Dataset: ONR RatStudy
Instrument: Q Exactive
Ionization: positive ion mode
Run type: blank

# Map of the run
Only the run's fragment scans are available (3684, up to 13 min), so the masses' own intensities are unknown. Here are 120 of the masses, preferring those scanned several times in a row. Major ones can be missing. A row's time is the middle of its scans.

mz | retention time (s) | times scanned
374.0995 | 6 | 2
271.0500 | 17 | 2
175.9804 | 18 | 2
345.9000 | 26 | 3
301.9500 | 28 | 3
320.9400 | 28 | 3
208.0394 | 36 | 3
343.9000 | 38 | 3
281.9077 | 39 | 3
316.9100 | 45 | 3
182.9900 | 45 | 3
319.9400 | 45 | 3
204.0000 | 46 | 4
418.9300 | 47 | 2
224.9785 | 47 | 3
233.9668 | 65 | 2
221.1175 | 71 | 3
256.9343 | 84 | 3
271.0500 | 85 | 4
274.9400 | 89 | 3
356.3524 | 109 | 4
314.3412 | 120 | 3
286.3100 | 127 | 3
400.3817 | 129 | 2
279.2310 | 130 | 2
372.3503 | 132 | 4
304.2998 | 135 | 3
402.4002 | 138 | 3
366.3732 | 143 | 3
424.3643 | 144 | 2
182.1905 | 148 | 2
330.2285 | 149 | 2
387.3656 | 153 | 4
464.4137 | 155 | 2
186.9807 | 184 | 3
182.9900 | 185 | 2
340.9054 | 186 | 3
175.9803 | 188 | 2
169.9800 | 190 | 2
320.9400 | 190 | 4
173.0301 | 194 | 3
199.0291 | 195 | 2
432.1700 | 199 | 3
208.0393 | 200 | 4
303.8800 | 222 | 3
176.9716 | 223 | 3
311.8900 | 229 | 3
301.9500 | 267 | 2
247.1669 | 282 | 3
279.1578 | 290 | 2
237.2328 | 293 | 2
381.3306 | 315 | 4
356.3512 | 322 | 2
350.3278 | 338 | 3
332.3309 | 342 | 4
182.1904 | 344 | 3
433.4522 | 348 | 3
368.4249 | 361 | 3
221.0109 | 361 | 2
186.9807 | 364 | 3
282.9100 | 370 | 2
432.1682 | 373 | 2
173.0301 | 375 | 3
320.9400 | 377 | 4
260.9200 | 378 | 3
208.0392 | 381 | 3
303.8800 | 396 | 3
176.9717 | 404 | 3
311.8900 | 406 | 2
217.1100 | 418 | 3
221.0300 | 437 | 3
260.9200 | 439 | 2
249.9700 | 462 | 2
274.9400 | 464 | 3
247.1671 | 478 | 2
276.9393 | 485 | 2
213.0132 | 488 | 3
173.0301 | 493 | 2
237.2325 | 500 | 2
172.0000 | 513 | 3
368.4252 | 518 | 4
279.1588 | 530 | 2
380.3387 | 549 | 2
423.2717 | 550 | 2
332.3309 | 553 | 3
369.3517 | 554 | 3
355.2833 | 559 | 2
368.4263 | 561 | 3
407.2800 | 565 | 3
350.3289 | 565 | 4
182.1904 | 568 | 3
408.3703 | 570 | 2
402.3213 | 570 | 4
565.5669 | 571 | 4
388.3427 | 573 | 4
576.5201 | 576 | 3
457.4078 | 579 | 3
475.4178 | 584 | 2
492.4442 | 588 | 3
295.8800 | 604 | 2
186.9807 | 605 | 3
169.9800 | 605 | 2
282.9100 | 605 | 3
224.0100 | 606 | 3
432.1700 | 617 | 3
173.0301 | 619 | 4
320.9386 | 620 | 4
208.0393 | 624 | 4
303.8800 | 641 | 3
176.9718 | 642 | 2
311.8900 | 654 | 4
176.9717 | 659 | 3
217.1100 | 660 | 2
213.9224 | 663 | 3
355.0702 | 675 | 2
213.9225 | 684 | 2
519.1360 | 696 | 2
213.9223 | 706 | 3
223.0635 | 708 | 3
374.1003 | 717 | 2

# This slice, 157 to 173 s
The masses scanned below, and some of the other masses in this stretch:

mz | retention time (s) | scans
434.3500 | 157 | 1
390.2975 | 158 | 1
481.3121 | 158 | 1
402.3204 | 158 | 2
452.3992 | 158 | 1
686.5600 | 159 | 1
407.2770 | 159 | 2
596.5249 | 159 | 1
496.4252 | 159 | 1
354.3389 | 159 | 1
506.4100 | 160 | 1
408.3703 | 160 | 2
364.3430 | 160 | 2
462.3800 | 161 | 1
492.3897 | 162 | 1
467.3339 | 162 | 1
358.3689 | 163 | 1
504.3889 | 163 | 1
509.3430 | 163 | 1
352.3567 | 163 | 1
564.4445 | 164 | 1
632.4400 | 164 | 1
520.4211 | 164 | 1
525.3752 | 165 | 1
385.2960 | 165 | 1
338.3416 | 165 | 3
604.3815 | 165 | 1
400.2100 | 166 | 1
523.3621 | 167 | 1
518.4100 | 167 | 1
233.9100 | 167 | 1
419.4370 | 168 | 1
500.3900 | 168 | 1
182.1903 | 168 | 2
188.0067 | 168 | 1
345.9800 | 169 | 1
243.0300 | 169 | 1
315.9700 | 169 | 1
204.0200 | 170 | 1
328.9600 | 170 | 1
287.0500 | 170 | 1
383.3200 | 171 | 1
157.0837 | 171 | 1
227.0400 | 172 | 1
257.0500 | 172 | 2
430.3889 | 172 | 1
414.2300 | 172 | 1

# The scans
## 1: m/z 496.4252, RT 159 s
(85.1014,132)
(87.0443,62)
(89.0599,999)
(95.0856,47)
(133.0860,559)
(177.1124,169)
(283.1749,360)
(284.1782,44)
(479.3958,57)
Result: Ion C26H58NO7+, likely [M+NH4]+ of C26H54O7; structure open. (p = 0.88).
Assigned peaks: 479.3958 = C26H55O7+ (NH3 lost); 283.1749 = C12H27O7+; 95.0856 = C7H11+; 87.0443 = C4H7O2+; 85.1014 = C6H13+

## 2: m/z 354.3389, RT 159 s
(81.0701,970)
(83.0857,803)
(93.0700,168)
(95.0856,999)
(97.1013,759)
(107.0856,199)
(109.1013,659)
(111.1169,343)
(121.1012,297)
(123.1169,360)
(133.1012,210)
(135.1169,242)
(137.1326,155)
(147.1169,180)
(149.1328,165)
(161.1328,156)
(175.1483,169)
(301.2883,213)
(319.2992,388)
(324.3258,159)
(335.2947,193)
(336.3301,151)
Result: The ion is C22H44NO2+. (p = 0.96).
Assigned peaks: 324.3258 = C21H42NO+ (CH2O lost); 319.2992 = C22H39O+ (H2O + NH3 lost); 301.2883 = C22H37+ (2 H2O + NH3 lost); 175.1483 = C13H19+; 161.1328 = C12H17+; 149.1328 = C11H17+; 147.1169 = C11H15+; 137.1326 = C10H17+; 135.1169 = C10H15+; 133.1012 = C10H13+; 123.1169 = C9H15+; 121.1012 = C9H13+; 111.1169 = C8H15+; 109.1013 = C8H13+; 107.0856 = C8H11+; 97.1013 = C7H13+; 95.0856 = C7H11+; 93.0700 = C7H9+; 83.0857 = C6H11+; 81.0701 = C6H9+

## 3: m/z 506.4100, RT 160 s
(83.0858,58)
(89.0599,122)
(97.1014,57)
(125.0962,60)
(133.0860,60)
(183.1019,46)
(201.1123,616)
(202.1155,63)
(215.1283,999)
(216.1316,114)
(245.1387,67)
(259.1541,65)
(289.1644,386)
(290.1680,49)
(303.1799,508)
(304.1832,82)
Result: Formula: undetermined. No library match.

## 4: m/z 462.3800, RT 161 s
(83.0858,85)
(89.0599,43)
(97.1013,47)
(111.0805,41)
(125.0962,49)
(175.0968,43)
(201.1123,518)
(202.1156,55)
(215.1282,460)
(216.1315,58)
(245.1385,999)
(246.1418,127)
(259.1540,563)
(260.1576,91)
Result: Formula candidates: C25H52NO6+, score 0.13. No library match.

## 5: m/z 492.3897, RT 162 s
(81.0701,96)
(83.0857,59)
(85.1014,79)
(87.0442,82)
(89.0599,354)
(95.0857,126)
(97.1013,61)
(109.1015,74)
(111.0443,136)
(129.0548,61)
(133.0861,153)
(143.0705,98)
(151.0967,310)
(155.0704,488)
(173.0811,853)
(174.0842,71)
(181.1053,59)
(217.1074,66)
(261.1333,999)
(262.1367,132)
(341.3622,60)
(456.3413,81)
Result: Ion C26H54NO7+, likely [M+NH4]+ of C26H50O7; structure open. (p = 0.98).
Assigned peaks: 261.1333 = C12H21O6+; 217.1074 = C10H17O5+; 173.0811 = C8H13O4+; 155.0704 = C8H11O3+; 151.0967 = C6H15O4+; 143.0705 = C7H11O3+; 129.0548 = C6H9O3+; 111.0443 = C6H7O2+; 109.1015 = C8H13+; 97.1013 = C7H13+; 95.0857 = C7H11+; 87.0442 = C4H7O2+; 85.1014 = C6H13+; 83.0857 = C6H11+; 81.0701 = C6H9+
Candidates for C26H50O7 [M+NH4]+, with the chance of each: 16% CCCCCCCCCCCCCCOCCOCCOCCOC(=O)CCCCC(=O)O (in silico); 84% none of these

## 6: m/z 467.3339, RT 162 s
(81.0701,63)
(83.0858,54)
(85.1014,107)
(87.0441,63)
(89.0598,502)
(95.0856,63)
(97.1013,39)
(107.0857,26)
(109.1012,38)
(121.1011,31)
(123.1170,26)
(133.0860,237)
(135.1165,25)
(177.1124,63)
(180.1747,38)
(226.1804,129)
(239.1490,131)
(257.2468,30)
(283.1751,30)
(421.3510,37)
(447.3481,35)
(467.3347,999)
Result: Formula: undetermined. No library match.

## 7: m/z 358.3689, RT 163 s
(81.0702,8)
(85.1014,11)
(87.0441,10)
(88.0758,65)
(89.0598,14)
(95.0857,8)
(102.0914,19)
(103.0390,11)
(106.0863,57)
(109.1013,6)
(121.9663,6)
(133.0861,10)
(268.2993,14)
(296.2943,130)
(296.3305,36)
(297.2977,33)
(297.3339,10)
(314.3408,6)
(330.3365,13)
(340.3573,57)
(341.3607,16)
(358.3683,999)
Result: The ion is C22H48NO2+. (p = 1.00).
Assigned peaks: 358.3683 = C22H48NO2+ (precursor); 340.3573 = C22H46NO+ (H2O lost); 330.3365 = C20H44NO2+ (C2H4 lost); 314.3408 = C20H44NO+ (C2H4O lost); 296.3305 = C20H42N+ (C2H6O2 lost); 296.2943 = C19H38NO+; 268.2993 = C18H38N+ (C4H10O2 lost); 109.1013 = C8H13+; 95.0857 = C7H11+; 87.0441 = C4H7O2+; 85.1014 = C6H13+; 81.0702 = C6H9+

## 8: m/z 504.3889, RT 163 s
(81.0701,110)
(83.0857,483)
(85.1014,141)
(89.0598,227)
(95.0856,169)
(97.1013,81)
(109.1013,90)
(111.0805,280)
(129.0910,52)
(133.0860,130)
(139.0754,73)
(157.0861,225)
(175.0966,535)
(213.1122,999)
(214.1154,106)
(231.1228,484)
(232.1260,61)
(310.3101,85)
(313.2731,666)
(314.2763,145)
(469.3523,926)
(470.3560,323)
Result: Ion C27H54NO7+, likely [M+NH4]+ of C27H50O7; structure open. (p = 0.97).
Assigned peaks: 469.3523 = C27H49O6+ (H2O + NH3 lost); 313.2731 = C19H37O3+; 310.3101 = C20H40NO+; 231.1228 = C11H19O5+; 213.1122 = C11H17O4+; 175.0966 = C8H15O4+; 157.0861 = C8H13O3+; 139.0754 = C8H11O2+; 129.0910 = C7H13O2+; 111.0805 = C7H11O+; 109.1013 = C8H13+; 97.1013 = C7H13+; 95.0856 = C7H11+; 85.1014 = C6H13+; 83.0857 = C6H11+; 81.0701 = C6H9+

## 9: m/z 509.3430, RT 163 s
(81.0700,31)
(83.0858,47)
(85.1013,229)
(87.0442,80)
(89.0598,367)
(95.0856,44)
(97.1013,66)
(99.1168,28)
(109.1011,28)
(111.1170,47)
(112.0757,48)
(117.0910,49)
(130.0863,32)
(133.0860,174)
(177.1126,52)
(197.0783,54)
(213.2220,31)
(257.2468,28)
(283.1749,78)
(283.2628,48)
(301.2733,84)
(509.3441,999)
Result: Elutes with scan 8, and the two masses fit one molecule, C27H50O7, as [M+NH4]+ there and [M+Na]+ here. The ion is then C27H50NaO7+.
Assigned peaks: 509.3441 = C27H50NaO7+ (precursor); 301.2733 = C18H37O3+; 283.2628 = C18H35O2+; 283.1749 = C12H27O7+; 257.2468 = C16H33O2+; 213.2220 = C14H29O+; 197.0783 = C8H14NaO4+; 117.0910 = C6H13O2+; 111.1170 = C8H15+; 109.1011 = C8H13+; 99.1168 = C7H15+; 97.1013 = C7H13+; 95.0856 = C7H11+; 87.0442 = C4H7O2+; 85.1013 = C6H13+; 83.0858 = C6H11+; 81.0700 = C6H9+

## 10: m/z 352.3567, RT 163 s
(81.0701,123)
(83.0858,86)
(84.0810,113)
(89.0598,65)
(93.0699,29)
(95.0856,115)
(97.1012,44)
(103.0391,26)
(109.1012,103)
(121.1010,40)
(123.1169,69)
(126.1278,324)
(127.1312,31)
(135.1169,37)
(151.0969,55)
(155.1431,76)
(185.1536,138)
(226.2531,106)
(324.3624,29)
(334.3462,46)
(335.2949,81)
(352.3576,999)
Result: Losses from the precursor: H2O to 334.3462. Formula: undetermined. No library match.

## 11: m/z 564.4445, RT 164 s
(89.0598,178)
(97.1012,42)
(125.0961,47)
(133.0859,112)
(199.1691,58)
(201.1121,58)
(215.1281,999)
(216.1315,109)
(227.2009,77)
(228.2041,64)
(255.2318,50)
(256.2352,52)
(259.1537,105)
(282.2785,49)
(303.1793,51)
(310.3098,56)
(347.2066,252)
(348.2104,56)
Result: Ion C30H62NO8+, likely [M+NH4]+ of C30H58O8; structure open. (p = 0.75).
Assigned peaks: 310.3098 = C20H40NO+; 303.1793 = C15H27O6+; 282.2785 = C18H36NO+; 259.1537 = C13H23O5+; 255.2318 = C16H31O2+; 227.2009 = C14H27O2+; 215.1281 = C11H19O4+; 201.1121 = C10H17O4+; 199.1691 = C12H23O2+; 125.0961 = C8H13O+; 97.1012 = C7H13+

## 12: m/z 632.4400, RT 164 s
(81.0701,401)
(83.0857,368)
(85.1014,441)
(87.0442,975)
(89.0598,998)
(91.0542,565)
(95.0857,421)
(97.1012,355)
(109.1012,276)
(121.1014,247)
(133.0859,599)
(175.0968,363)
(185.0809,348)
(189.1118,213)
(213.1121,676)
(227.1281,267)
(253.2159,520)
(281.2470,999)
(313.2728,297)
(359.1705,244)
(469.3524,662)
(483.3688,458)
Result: Formula: undetermined. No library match.

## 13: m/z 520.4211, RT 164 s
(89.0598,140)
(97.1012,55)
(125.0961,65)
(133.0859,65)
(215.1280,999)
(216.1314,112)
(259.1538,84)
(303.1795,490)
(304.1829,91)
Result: Tentative composition C28H58NO7+. (p = 0.57).
Assigned peaks: 259.1538 = C13H23O5+; 215.1280 = C11H19O4+; 125.0961 = C8H13O+; 97.1012 = C7H13+

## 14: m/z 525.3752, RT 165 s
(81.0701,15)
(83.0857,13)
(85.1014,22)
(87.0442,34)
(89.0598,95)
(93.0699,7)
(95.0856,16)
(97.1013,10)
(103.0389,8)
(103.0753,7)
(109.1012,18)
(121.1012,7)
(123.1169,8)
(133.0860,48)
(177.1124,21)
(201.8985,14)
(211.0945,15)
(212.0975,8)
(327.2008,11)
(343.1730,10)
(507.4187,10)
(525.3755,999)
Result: Formula: undetermined. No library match.

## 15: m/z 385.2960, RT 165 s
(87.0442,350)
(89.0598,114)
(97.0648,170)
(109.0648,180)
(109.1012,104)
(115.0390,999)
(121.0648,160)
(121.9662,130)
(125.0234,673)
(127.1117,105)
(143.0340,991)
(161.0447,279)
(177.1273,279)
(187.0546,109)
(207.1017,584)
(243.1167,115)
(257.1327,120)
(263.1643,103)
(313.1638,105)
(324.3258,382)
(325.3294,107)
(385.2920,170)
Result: Formula: undetermined. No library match.

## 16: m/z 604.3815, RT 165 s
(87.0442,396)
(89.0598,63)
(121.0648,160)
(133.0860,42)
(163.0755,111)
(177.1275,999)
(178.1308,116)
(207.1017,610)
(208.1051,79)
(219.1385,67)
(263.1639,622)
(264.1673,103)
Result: Cc1cc(CCC(=O)OCCOCCOCCOC(=O)CCc2cc(C)c(O)c(C(C)(C)C)c2)cc(C(C)(C)C)c1O or a close isomer (C34H50O8, [M+NH4]+). (p = 0.94). Class: Benzene and substituted derivatives.
Assigned peaks: 263.1639 = C16H23O3+; 219.1385 = C14H19O2+; 207.1017 = C12H15O3+; 177.1275 = C12H17O+; 163.0755 = C10H11O2+; 121.0648 = C8H9O+; 87.0442 = C4H7O2+
Candidates for C34H50O8 [M+NH4]+, with the chance of each: 42% Cc1cc(CCC(=O)OCCOCCOCCOC(=O)CCc2cc(C)c(O)c(C(C)(C)C)c2)cc(C(C)(C)C)c1O; 58% none of these

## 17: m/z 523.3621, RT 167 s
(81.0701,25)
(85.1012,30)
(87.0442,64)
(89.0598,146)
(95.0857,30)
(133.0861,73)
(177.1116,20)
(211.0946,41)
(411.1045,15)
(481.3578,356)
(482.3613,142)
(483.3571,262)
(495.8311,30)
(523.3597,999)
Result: Formula: undetermined. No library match.

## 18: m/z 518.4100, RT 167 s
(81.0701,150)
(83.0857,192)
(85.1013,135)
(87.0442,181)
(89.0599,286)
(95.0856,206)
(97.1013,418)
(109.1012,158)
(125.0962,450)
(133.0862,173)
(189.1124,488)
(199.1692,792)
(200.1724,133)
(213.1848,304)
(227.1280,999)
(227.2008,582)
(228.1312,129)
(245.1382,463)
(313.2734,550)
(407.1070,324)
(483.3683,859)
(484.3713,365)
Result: Formula: undetermined. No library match.

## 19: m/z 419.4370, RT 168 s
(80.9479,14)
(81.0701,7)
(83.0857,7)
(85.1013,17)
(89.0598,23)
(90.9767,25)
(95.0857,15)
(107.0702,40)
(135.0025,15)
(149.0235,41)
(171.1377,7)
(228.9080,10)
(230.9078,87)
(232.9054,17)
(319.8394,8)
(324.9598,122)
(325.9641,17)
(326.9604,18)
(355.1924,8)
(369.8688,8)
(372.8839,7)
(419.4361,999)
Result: Formula: undetermined. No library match.

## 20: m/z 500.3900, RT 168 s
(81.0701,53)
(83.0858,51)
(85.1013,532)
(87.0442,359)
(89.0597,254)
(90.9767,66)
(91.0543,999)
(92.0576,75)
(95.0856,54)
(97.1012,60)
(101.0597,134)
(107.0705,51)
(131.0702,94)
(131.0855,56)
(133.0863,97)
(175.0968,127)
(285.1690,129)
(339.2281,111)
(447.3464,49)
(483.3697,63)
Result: Formula candidates: C28H54NO6+, score 0.09. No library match.

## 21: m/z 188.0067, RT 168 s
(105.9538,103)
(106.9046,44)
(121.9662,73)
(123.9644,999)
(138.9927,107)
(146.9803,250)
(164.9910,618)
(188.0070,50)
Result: Likely inorganic or metal-containing ion. (p = 0.80)

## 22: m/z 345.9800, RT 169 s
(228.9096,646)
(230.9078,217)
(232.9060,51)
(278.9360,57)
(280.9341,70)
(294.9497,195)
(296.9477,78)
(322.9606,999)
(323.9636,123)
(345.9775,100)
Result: Likely inorganic or metal-containing ion. (p = 0.80)

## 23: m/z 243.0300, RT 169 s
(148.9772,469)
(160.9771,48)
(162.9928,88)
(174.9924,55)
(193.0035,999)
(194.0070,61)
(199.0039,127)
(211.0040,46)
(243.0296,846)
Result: Likely metal adduct ion. (p = 0.58)

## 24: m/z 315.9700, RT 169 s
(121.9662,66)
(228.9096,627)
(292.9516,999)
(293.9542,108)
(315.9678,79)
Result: Likely inorganic or metal-containing ion. (p = 0.80)

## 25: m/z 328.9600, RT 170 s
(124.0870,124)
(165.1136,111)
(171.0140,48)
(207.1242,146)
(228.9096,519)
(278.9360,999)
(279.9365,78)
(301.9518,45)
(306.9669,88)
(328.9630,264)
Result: Likely inorganic or metal-containing ion. (p = 0.80)

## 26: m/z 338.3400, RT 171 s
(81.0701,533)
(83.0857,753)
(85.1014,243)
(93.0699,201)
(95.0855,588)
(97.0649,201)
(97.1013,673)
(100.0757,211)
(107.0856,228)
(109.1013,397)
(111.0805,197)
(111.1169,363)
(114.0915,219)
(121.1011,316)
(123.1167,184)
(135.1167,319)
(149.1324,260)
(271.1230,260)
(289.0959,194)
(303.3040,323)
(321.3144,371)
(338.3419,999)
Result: The ion is C22H44NO+. (p = 1.00).
Assigned peaks: 338.3419 = C22H44NO+ (precursor); 321.3144 = C22H41O+ (NH3 lost); 303.3040 = C22H39+ (H2O + NH3 lost); 149.1324 = C11H17+; 135.1167 = C10H15+; 123.1167 = C9H15+; 121.1011 = C9H13+; 114.0915 = C6H12NO+; 111.1169 = C8H15+; 111.0805 = C7H11O+; 109.1013 = C8H13+; 107.0856 = C8H11+; 100.0757 = C5H10NO+; 97.1013 = C7H13+; 97.0649 = C6H9O+; 95.0855 = C7H11+; 93.0699 = C7H9+; 85.1014 = C6H13+; 83.0857 = C6H11+; 81.0701 = C6H9+

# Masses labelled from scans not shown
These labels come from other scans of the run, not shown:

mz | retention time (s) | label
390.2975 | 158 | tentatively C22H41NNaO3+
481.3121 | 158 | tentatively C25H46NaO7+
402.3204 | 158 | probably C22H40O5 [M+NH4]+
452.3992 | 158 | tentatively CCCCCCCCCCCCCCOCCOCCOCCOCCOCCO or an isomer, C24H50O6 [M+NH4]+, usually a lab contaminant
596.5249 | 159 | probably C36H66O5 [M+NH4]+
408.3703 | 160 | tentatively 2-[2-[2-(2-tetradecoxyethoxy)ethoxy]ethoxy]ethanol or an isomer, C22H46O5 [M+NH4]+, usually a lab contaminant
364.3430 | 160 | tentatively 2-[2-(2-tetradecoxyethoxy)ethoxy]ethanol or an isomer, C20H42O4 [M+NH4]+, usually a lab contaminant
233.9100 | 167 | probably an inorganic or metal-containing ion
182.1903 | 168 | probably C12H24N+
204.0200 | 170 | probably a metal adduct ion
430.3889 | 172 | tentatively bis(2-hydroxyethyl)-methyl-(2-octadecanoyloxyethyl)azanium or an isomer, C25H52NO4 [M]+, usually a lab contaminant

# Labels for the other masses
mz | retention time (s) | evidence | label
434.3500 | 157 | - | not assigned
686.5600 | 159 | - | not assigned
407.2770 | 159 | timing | probably [M+Na]+ of the molecule that gives 402.3204 (C22H40O5)
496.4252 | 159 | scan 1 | probably C26H54O7 [M+NH4]+
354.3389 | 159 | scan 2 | C22H44NO2+
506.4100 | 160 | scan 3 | not assigned
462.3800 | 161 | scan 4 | not assigned
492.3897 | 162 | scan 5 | probably C26H50O7 [M+NH4]+
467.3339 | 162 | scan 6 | not assigned
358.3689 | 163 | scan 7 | C22H48NO2+
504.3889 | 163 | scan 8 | probably C27H50O7 [M+NH4]+
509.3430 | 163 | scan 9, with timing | probably [M+Na]+ of the molecule that gives 504.3889 (C27H50O7)
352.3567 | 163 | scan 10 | not assigned
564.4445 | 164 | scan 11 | probably C30H58O8 [M+NH4]+
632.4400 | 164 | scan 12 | not assigned
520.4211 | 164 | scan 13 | tentatively C28H58NO7+
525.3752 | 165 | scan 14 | not assigned
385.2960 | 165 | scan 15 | not assigned
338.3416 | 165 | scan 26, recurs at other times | C22H44NO+ (perhaps background, or a peak's tail)
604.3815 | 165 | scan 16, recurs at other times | Cc1cc(CCC(=O)OCCOCCOCCOC(=O)CCc2cc(C)c(O)c(C(C)(C)C)c2)cc(C(C)(C)C)c1O or an isomer, C34H50O8 [M+NH4]+, usually a lab contaminant (perhaps background, or a peak's tail)
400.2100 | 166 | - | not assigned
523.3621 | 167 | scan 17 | not assigned
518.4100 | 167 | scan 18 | not assigned
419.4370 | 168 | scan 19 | not assigned
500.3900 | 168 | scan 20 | not assigned
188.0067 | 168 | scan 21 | probably an inorganic or metal-containing ion
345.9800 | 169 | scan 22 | probably an inorganic or metal-containing ion
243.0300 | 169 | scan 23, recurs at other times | probably a metal adduct ion (perhaps background, or a peak's tail)
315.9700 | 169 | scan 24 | probably an inorganic or metal-containing ion
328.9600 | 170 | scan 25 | probably an inorganic or metal-containing ion
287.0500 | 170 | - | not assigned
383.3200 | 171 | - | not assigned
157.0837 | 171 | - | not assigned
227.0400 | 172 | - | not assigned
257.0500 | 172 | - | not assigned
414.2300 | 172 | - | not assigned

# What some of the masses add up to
- At 158 s, 2 masses probably come from one molecule, C22H40O5: 402.3204 [M+NH4]+ and 407.2770 [M+Na]+.
- At 163 s, 2 masses probably come from one molecule, C27H50O7: 504.3889 [M+NH4]+ and 509.3430 [M+Na]+.